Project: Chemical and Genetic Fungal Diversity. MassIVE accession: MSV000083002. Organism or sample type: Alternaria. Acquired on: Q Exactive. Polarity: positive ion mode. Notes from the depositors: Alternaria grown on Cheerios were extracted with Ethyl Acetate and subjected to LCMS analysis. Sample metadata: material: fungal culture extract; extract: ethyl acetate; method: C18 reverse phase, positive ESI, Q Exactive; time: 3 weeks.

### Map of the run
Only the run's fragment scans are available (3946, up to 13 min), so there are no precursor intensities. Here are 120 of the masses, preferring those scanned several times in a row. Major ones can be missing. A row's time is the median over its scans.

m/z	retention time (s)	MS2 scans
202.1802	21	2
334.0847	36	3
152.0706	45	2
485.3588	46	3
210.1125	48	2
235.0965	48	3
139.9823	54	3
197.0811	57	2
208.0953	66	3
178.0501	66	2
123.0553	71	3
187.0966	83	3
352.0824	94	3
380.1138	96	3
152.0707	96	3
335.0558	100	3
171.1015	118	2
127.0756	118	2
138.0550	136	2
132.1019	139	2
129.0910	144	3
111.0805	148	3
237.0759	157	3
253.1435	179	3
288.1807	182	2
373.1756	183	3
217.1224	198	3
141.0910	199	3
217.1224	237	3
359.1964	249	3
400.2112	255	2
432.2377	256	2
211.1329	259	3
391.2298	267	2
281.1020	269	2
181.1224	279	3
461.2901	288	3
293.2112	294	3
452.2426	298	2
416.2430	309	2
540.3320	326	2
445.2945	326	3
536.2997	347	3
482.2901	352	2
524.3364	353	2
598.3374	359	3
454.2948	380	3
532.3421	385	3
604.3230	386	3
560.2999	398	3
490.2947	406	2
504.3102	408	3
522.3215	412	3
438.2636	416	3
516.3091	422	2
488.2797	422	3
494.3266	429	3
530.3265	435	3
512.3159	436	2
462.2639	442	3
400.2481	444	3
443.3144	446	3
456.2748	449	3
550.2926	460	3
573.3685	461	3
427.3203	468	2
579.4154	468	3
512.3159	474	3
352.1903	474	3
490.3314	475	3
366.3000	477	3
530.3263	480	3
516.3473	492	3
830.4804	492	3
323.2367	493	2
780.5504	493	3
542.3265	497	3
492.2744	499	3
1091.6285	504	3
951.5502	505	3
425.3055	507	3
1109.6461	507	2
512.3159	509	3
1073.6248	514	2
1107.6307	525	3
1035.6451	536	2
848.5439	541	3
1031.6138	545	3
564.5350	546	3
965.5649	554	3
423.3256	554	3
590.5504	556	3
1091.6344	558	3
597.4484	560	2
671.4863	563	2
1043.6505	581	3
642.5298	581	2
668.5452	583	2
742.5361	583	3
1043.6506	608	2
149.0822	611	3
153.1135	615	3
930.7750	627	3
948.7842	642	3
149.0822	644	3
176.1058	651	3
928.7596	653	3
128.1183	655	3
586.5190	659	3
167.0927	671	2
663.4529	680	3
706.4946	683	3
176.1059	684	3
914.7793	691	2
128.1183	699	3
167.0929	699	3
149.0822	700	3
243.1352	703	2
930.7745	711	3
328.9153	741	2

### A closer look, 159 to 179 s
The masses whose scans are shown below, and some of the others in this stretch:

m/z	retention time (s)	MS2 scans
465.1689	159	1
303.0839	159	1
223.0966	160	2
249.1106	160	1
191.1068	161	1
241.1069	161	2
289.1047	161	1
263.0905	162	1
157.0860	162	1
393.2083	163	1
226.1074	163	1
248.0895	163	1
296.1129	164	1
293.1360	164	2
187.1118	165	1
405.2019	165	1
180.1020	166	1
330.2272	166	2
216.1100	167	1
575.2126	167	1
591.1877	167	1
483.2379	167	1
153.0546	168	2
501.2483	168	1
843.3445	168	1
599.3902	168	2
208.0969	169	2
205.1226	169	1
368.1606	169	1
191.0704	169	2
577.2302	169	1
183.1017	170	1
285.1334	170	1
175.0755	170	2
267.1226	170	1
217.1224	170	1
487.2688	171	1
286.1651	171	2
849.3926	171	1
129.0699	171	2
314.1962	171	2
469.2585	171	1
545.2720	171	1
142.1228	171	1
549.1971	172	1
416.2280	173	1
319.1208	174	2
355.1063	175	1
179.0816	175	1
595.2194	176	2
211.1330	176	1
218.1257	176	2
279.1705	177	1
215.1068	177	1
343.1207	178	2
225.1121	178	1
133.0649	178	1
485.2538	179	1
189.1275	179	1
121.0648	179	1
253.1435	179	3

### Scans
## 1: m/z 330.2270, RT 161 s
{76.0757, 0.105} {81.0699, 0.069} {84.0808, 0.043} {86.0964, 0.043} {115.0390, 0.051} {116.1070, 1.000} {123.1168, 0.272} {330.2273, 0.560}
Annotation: Likely formula C17H31NO5 ([M+H]+, ion C17H32NO5+). (p = 0.96).
Fragment ions:
m/z 330.2273 C17H32NO5+ precursor
m/z 123.1168 C9H15+
m/z 116.1070 C6H14NO+
m/z 115.0390 C5H7O3+
m/z 86.0964 C5H12N+
m/z 84.0808 C5H10N+
m/z 81.0699 C6H9+
m/z 76.0757 C3H10NO+
Possible structures for C17H31NO5 [M+H]+ (probability):
0.09 COCCN1C(C)(C)CC(OC(=O)CCCC(=O)O)CC1(C)C (in silico)
0.06 COCCN1C(C)(C)CC(OC(=O)CCC(=O)OC)CC1(C)C (in silico)
0.85 not listed

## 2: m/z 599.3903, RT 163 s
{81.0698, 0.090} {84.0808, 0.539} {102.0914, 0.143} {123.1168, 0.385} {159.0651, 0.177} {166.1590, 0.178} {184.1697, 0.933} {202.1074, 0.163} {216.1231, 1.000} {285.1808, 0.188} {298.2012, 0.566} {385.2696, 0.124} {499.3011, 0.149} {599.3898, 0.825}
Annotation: Tentative composition C31H55N2O9+. (p = 0.67).
Fragment ions:
m/z 599.3898 C31H55N2O9+ precursor
m/z 499.3011 C25H43N2O8+
m/z 385.2696 C20H37N2O5+
m/z 298.2012 C16H28NO4+
m/z 285.1808 C14H25N2O4+
m/z 216.1231 C10H18NO4+
m/z 202.1074 C9H16NO4+
m/z 184.1697 C11H22NO+
m/z 166.1590 C11H20N+
m/z 159.0651 C7H11O4+
m/z 123.1168 C9H15+
m/z 102.0914 C5H12NO+
m/z 84.0808 C5H10N+
m/z 81.0698 C6H9+

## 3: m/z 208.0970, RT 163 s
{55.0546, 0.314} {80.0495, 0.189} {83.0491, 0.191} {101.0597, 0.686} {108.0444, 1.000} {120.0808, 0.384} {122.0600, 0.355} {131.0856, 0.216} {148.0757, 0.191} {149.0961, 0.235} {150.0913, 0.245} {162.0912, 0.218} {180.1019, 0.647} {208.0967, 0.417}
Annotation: Composition C11H14NO3+; not identified further. (p = 0.99).
Fragment ions:
m/z 208.0967 C11H14NO3+ precursor
m/z 180.1019 C10H14NO2+
m/z 162.0912 C10H12NO+
m/z 150.0913 C9H12NO+
m/z 149.0961 C10H13O+
m/z 148.0757 C9H10NO+
m/z 131.0856 C10H11+
m/z 122.0600 C7H8NO+
m/z 120.0808 C8H10N+
m/z 108.0444 C6H6NO+
m/z 101.0597 C5H9O2+
m/z 83.0491 C5H7O+
m/z 80.0495 C5H6N+
m/z 55.0546 C4H7+

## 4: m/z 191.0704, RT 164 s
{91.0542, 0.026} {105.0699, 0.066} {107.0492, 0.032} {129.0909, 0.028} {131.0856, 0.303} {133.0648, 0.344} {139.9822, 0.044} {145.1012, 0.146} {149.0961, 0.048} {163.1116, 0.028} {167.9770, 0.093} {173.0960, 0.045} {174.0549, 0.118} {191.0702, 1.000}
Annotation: Composition C11H11O3+; not identified further. This scan alone may not settle the call. (p = 0.97).
Fragment ions:
m/z 191.0702 C11H11O3+ precursor
m/z 133.0648 C9H9O+
m/z 107.0492 C7H7O+
m/z 105.0699 C8H9+
m/z 91.0542 C7H7+
Possible structures for C11H10O3 [M+H]+ (probability):
0.06 8-hydroxy-3,5-dimethylchromen-2-one, Cc1cc2c(C)ccc(O)c2oc1=O
0.06 7-hydroxy-3,8-dimethylchromen-2-one, Cc1cc2ccc(O)c(C)c2oc1=O
0.88 not listed

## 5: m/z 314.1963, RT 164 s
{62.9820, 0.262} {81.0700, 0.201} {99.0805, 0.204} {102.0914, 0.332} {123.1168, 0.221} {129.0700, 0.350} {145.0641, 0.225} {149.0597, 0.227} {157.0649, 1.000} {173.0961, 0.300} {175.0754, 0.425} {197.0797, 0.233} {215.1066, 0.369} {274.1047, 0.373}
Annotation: Tentative composition C16H28NO5+. This scan alone may not settle the call. (p = 0.77).
Fragment ions:
m/z 215.1066 C14H15O2+
m/z 157.0649 C11H9O+
m/z 149.0597 C9H9O2+
m/z 145.0641 C10H9O+
m/z 129.0700 C10H9+
m/z 123.1168 C9H15+
m/z 99.0805 C6H11O+
m/z 81.0700 C6H9+

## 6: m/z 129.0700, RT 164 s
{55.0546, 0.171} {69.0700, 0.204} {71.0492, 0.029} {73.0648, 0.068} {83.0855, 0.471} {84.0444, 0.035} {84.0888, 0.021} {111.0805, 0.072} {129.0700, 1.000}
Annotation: Composition C10H9+; not identified further.

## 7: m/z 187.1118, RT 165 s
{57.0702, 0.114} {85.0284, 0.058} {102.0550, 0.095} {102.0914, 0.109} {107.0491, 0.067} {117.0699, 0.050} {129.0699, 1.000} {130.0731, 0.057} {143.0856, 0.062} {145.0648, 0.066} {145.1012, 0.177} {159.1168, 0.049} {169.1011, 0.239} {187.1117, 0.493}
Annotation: Composition C13H15O+; not identified further. (p = 0.98).
Fragment ions:
m/z 187.1117 C13H15O+ precursor
m/z 169.1011 C13H13+
m/z 159.1168 C12H15+
m/z 145.1012 C11H13+
m/z 145.0648 C10H9O+
m/z 143.0856 C11H11+
m/z 129.0699 C10H9+
m/z 117.0699 C9H9+
m/z 107.0491 C7H7O+
m/z 57.0702 C4H9+

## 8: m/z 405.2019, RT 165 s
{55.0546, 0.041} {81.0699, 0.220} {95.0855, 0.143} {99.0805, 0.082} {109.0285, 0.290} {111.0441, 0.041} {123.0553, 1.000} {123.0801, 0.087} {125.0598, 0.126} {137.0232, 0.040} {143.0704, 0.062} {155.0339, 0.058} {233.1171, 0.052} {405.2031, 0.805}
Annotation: Candidate ion formulas, none certain: C21H29N2O6+, score 0.66. Assuming C21H29N2O6+: assigned product ions: 233.1171 C14H17O3+, 155.0339 C7H7O4+, 143.0704 C7H11O3+, 137.0232 C7H5O3+, 123.0801 C8H11O+, 123.0553 C6H7N2O+, 111.0441 C6H7O2+, 109.0285 C6H5O2+, 99.0805 C6H11O+, 95.0855 C7H11+, 81.0699 C6H9+, 55.0546 C4H7+.

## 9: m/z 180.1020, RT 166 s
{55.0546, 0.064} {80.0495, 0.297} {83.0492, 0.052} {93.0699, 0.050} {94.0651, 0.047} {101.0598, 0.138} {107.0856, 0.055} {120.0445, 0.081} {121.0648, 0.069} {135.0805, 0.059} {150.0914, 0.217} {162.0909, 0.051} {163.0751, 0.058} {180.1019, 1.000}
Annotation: Composition C10H14NO2+; not identified further. (p = 0.99).
Fragment ions:
m/z 180.1019 C10H14NO2+ precursor
m/z 163.0751 C10H11O2+
m/z 162.0909 C10H12NO+
m/z 150.0914 C9H12NO+
m/z 135.0805 C9H11O+
m/z 121.0648 C8H9O+
m/z 120.0445 C7H6NO+
m/z 107.0856 C8H11+
m/z 101.0598 C5H9O2+
m/z 94.0651 C6H8N+
m/z 93.0699 C7H9+
m/z 83.0492 C5H7O+
m/z 80.0495 C5H6N+
m/z 55.0546 C4H7+

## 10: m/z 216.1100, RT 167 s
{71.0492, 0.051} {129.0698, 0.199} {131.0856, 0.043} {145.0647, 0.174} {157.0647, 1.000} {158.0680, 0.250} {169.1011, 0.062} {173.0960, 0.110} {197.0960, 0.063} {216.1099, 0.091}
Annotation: Composition C14H15O2+; not identified further. The selected precursor is its M+1 isotope peak. (p = 0.98)

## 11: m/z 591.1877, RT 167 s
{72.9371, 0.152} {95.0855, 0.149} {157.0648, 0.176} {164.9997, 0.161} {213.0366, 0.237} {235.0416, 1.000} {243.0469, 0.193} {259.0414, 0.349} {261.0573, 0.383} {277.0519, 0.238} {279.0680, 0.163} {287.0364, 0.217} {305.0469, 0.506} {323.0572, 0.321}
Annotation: Low-mass fragments fit 95.0855 C7H11+.

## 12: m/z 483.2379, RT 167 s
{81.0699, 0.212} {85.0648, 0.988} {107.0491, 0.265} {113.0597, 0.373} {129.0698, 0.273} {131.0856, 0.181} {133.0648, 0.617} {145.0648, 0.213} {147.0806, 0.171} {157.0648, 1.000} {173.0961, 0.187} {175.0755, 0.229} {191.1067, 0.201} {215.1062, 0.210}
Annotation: Formula only (level 4): ion C28H35O7+; adduct uncertain.
Fragment ions:
m/z 215.1062 C14H15O2+
m/z 191.1067 C12H15O2+
m/z 175.0755 C11H11O2+
m/z 173.0961 C12H13O+
m/z 157.0648 C11H9O+
m/z 147.0806 C10H11O+
m/z 145.0648 C10H9O+
m/z 133.0648 C9H9O+
m/z 131.0856 C10H11+
m/z 129.0698 C10H9+
m/z 113.0597 C6H9O2+
m/z 107.0491 C7H7O+
m/z 85.0648 C5H9O+
m/z 81.0699 C6H9+

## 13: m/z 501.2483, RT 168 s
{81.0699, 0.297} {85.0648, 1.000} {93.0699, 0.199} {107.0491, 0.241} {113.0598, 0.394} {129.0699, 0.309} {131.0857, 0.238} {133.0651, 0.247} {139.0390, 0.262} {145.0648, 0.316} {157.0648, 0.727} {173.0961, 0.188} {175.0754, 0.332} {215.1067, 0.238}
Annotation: Tentative composition C28H37O8+. (p = 0.61).
Fragment ions:
m/z 215.1067 C14H15O2+
m/z 175.0754 C11H11O2+
m/z 173.0961 C12H13O+
m/z 157.0648 C11H9O+
m/z 145.0648 C10H9O+
m/z 139.0390 C7H7O3+
m/z 133.0651 C9H9O+
m/z 131.0857 C10H11+
m/z 129.0699 C10H9+
m/z 113.0598 C6H9O2+
m/z 107.0491 C7H7O+
m/z 93.0699 C7H9+
m/z 85.0648 C5H9O+
m/z 81.0699 C6H9+

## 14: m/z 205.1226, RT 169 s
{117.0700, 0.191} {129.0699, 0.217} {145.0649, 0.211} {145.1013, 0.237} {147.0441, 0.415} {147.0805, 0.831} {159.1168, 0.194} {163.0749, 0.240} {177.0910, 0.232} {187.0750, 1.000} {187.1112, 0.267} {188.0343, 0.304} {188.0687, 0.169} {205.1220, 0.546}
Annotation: Composition C13H17O2+; not identified further. (p = 0.99).
Fragment ions:
m/z 205.1220 C13H17O2+ precursor
m/z 187.1112 C13H15O+
m/z 177.0910 C11H13O2+
m/z 163.0749 C10H11O2+
m/z 159.1168 C12H15+
m/z 147.0805 C10H11O+
m/z 147.0441 C9H7O2+
m/z 145.1013 C11H13+
m/z 145.0649 C10H9O+
m/z 129.0699 C10H9+
m/z 117.0700 C9H9+

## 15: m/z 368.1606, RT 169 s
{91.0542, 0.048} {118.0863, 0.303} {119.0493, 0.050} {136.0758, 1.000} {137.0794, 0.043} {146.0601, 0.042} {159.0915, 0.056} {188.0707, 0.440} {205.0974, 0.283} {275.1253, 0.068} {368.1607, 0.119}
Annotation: Likely YW dipeptide, NC(Cc1ccc(O)cc1)C(=O)NC(Cc1c[nH]c2ccccc12)C(=O)O or a close isomer (C20H21N3O4, [M+H]+). (p = 0.73).
Fragment ions:
m/z 368.1607 C20H22N3O4+ precursor
m/z 205.0974 C11H13N2O2+
m/z 188.0707 C11H10NO2+
m/z 159.0915 C10H11N2+
m/z 146.0601 C9H8NO+
m/z 136.0758 C8H10NO+
m/z 119.0493 C8H7O+
m/z 118.0863 C5H12NO2+
m/z 91.0542 C7H7+

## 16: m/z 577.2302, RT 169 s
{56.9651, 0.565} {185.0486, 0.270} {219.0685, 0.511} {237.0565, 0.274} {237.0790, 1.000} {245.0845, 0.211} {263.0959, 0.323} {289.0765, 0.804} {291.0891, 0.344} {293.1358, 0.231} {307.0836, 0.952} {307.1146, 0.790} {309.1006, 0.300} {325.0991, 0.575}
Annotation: Unassigned.

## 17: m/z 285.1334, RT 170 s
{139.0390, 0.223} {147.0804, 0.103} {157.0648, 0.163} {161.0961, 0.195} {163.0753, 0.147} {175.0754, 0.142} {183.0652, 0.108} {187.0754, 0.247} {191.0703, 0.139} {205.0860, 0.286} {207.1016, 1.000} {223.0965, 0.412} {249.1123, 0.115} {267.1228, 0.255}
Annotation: Likely formula C14H20O6 ([M+H]+, ion C14H21O6+). (p = 1.00).
Fragment ions:
m/z 267.1228 C14H19O5+
m/z 249.1123 C14H17O4+
m/z 223.0965 C12H15O4+
m/z 207.1016 C12H15O3+
m/z 205.0860 C12H13O3+
m/z 191.0703 C11H11O3+
m/z 187.0754 C12H11O2+
m/z 183.0652 C9H11O4+
m/z 175.0754 C11H11O2+
m/z 163.0753 C10H11O2+
m/z 161.0961 C11H13O+
m/z 157.0648 C11H9O+
m/z 147.0804 C10H11O+
m/z 139.0390 C7H7O3+

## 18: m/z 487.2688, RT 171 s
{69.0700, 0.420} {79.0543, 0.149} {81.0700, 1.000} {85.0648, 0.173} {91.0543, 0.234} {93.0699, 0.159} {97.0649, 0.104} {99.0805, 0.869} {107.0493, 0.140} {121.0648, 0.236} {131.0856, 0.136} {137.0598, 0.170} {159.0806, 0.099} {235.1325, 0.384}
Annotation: Tentative composition C28H39O7+. (p = 0.89).
Fragment ions:
m/z 235.1325 C14H19O3+
m/z 159.0806 C11H11O+
m/z 137.0598 C8H9O2+
m/z 131.0856 C10H11+
m/z 121.0648 C8H9O+
m/z 107.0493 C7H7O+
m/z 99.0805 C6H11O+
m/z 97.0649 C6H9O+
m/z 93.0699 C7H9+
m/z 91.0543 C7H7+
m/z 85.0648 C5H9O+
m/z 81.0700 C6H9+
m/z 79.0543 C6H7+
m/z 69.0700 C5H9+

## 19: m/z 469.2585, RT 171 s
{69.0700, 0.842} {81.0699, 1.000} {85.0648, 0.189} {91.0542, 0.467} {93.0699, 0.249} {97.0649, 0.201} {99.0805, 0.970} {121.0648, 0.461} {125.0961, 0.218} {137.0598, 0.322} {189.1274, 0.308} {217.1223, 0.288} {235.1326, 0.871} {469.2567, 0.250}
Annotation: Composition C28H37O6+; not identified further. (p = 0.97).
Fragment ions:
m/z 469.2567 C28H37O6+ precursor
m/z 235.1326 C14H19O3+
m/z 217.1223 C14H17O2+
m/z 189.1274 C13H17O+
m/z 137.0598 C8H9O2+
m/z 125.0961 C8H13O+
m/z 121.0648 C8H9O+
m/z 99.0805 C6H11O+
m/z 97.0649 C6H9O+
m/z 93.0699 C7H9+
m/z 91.0542 C7H7+
m/z 85.0648 C5H9O+
m/z 81.0699 C6H9+
m/z 69.0700 C5H9+

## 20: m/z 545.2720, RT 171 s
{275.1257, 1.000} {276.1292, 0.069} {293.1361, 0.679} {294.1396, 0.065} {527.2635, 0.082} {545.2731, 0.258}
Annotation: Tentative composition C28H42NaO9+. (p = 0.79).
Fragment ions:
m/z 545.2731 C28H42NaO9+ precursor
m/z 527.2635 C28H40NaO8+
m/z 293.1361 C14H22NaO5+
m/z 275.1257 C14H20NaO4+

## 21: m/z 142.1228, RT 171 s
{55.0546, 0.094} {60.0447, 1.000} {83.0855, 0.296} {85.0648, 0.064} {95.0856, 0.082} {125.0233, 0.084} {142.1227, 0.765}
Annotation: Likely formula C8H15NO ([M+H]+, ion C8H16NO+). (p = 0.92).
Fragment ions:
m/z 142.1227 C8H16NO+ precursor
m/z 95.0856 C7H11+
m/z 85.0648 C5H9O+
m/z 83.0855 C6H11+
m/z 60.0447 C2H6NO+
m/z 55.0546 C4H7+
Possible structures for C8H15NO [M+H]+ (probability):
0.47 N-Cyclohexylacetamide, CC(=O)NC1CCCCC1
0.53 not listed

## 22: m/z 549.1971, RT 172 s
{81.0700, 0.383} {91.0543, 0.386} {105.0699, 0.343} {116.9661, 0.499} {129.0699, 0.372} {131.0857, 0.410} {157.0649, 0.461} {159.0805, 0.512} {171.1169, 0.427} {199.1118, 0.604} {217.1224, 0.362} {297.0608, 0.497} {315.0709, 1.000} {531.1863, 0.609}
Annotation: Likely formula C27H32O12 ([M+H]+, ion C27H33O12+). (p = 0.72).
Fragment ions:
m/z 531.1863 C27H31O11+
m/z 315.0709 C13H15O9+
m/z 297.0608 C13H13O8+
m/z 217.1224 C14H17O2+
m/z 199.1118 C14H15O+
m/z 171.1169 C13H15+
m/z 159.0805 C11H11O+
m/z 157.0649 C11H9O+
m/z 131.0857 C10H11+
m/z 129.0699 C10H9+
m/z 105.0699 C8H9+
m/z 91.0543 C7H7+
m/z 81.0700 C6H9+

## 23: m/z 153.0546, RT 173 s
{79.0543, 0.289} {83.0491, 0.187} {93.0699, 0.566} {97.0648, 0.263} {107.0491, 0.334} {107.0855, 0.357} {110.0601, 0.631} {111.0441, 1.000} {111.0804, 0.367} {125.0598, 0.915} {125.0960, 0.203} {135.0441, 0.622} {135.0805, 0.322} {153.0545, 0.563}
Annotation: Composition C8H9O3+; not identified further. (p = 1.00).
Fragment ions:
m/z 153.0545 C8H9O3+ precursor
m/z 135.0441 C8H7O2+
m/z 125.0598 C7H9O2+
m/z 111.0441 C6H7O2+
m/z 107.0491 C7H7O+
m/z 97.0648 C6H9O+
m/z 83.0491 C5H7O+
m/z 79.0543 C6H7+

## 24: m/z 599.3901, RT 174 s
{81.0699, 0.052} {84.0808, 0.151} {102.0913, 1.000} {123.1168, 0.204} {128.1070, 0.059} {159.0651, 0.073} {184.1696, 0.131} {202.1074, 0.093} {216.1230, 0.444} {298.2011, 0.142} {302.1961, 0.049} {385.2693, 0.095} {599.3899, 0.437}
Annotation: Candidate ion formulas, none certain: C31H55N2O9+, score 0.65. Assuming C31H55N2O9+: fragments: 385.2693 C20H37N2O5+, 302.1961 C15H28NO5+, 298.2011 C16H28NO4+, 216.1230 C10H18NO4+, 202.1074 C9H16NO4+, 184.1696 C11H22NO+, 159.0651 C7H11O4+, 128.1070 C7H14NO+, 123.1168 C9H15+, 102.0913 C5H12NO+, 84.0808 C5H10N+, 81.0699 C6H9+.

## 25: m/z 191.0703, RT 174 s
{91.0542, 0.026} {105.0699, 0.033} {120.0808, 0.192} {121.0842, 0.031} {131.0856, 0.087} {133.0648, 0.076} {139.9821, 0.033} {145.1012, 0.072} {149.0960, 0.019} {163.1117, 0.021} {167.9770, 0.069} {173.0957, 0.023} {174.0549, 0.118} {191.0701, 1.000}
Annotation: Losses from the precursor: C3H2O3 to 105.0699. Low-mass fragments fit 131.0856 C10H11+, 105.0699 C8H9+, 91.0542 C7H7+.

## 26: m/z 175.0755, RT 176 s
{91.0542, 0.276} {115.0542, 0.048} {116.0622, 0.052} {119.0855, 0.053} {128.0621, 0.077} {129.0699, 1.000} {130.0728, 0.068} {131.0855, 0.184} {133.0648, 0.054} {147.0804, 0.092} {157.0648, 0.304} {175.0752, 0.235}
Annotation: Composition C11H11O2+; not identified further. (p = 0.99).
Fragment ions:
m/z 175.0752 C11H11O2+ precursor
m/z 157.0648 C11H9O+
m/z 147.0804 C10H11O+
m/z 133.0648 C9H9O+
m/z 131.0855 C10H11+
m/z 129.0699 C10H9+
m/z 119.0855 C9H11+
m/z 115.0542 C9H7+
m/z 91.0542 C7H7+

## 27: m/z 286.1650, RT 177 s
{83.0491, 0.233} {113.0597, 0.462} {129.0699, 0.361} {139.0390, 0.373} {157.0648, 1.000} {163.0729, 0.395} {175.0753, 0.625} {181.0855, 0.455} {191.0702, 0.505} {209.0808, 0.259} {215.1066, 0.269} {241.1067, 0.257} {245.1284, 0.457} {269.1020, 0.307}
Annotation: Likely formula C14H20O5 ([M+NH4]+, ion C14H24NO5+). (p = 0.94).
Fragment ions:
m/z 241.1067 C12H17O5+
m/z 215.1066 C14H15O2+
m/z 209.0808 C11H13O4+
m/z 191.0702 C11H11O3+
m/z 181.0855 C10H13O3+
m/z 175.0753 C11H11O2+
m/z 157.0648 C11H9O+
m/z 139.0390 C7H7O3+
m/z 129.0699 C10H9+
m/z 113.0597 C6H9O2+
m/z 83.0491 C5H7O+

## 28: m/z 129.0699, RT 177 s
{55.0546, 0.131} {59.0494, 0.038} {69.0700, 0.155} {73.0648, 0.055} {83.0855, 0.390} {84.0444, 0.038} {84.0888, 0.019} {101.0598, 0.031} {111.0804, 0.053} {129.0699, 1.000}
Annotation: Composition C10H9+; not identified further.

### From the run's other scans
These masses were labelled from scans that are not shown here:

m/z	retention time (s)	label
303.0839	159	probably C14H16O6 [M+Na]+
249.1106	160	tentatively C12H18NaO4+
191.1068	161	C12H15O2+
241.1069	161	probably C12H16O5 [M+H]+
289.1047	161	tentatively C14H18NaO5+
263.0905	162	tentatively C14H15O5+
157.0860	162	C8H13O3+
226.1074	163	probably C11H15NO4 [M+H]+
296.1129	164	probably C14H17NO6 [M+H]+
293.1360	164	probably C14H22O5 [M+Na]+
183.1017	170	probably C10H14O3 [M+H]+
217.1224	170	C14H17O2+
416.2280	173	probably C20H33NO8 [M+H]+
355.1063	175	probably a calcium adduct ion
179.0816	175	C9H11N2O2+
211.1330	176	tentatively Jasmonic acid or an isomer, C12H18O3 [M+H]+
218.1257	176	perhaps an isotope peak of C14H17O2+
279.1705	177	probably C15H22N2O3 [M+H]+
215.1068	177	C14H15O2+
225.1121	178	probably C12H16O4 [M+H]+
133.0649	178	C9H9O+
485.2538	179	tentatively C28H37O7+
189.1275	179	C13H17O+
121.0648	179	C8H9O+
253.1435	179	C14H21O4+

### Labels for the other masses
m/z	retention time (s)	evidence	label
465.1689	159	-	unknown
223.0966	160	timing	probably [M+H-H2O]+ of the molecule that gives 241.1069 (C12H16O5)
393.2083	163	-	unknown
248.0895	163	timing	probably [M+Na]+ of the molecule that gives 226.1074 (C11H15NO4)
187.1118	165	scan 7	C13H15O+
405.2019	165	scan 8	unknown
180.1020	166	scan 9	C10H14NO2+
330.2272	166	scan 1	probably C17H31NO5 [M+H]+
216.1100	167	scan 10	perhaps an isotope peak of C14H15O2+
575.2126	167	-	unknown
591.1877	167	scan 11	unknown
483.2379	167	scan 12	C28H35O7+
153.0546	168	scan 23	C8H9O3+
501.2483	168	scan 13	tentatively C28H37O8+
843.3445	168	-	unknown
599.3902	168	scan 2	tentatively C31H55N2O9+
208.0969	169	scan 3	C11H14NO3+
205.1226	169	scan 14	C13H17O2+
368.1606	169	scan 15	likely YW dipeptide or an isomer, C20H21N3O4 [M+H]+
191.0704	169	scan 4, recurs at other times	probably C11H11O3+ (perhaps background, or a peak's tail)
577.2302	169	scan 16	unknown
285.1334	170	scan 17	probably C14H20O6 [M+H]+
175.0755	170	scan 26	C11H11O2+
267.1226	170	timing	probably [M+H-H2O]+ of the molecule that gives 285.1334 (C14H20O6)
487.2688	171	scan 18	tentatively C28H39O7+
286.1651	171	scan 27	probably C14H20O5 [M+NH4]+
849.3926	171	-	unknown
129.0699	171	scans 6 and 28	probably C10H9+
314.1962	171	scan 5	tentatively C16H28NO5+
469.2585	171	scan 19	C28H37O6+
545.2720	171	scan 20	tentatively C28H42NaO9+
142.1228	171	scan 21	probably C8H15NO [M+H]+
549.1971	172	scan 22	probably C27H32O12 [M+H]+
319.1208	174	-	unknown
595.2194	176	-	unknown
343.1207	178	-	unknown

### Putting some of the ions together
- At 161 s, 2 masses probably come from one molecule, C12H16O5: 241.1069 [M+H]+ and 223.0966 [M+H-H2O]+.
- At 163 s, 2 masses probably come from one molecule, C11H15NO4: 226.1074 [M+H]+ and 248.0895 [M+Na]+.
- At 170 s, 2 masses probably come from one molecule, C14H20O6: 285.1334 [M+H]+ and 267.1226 [M+H-H2O]+.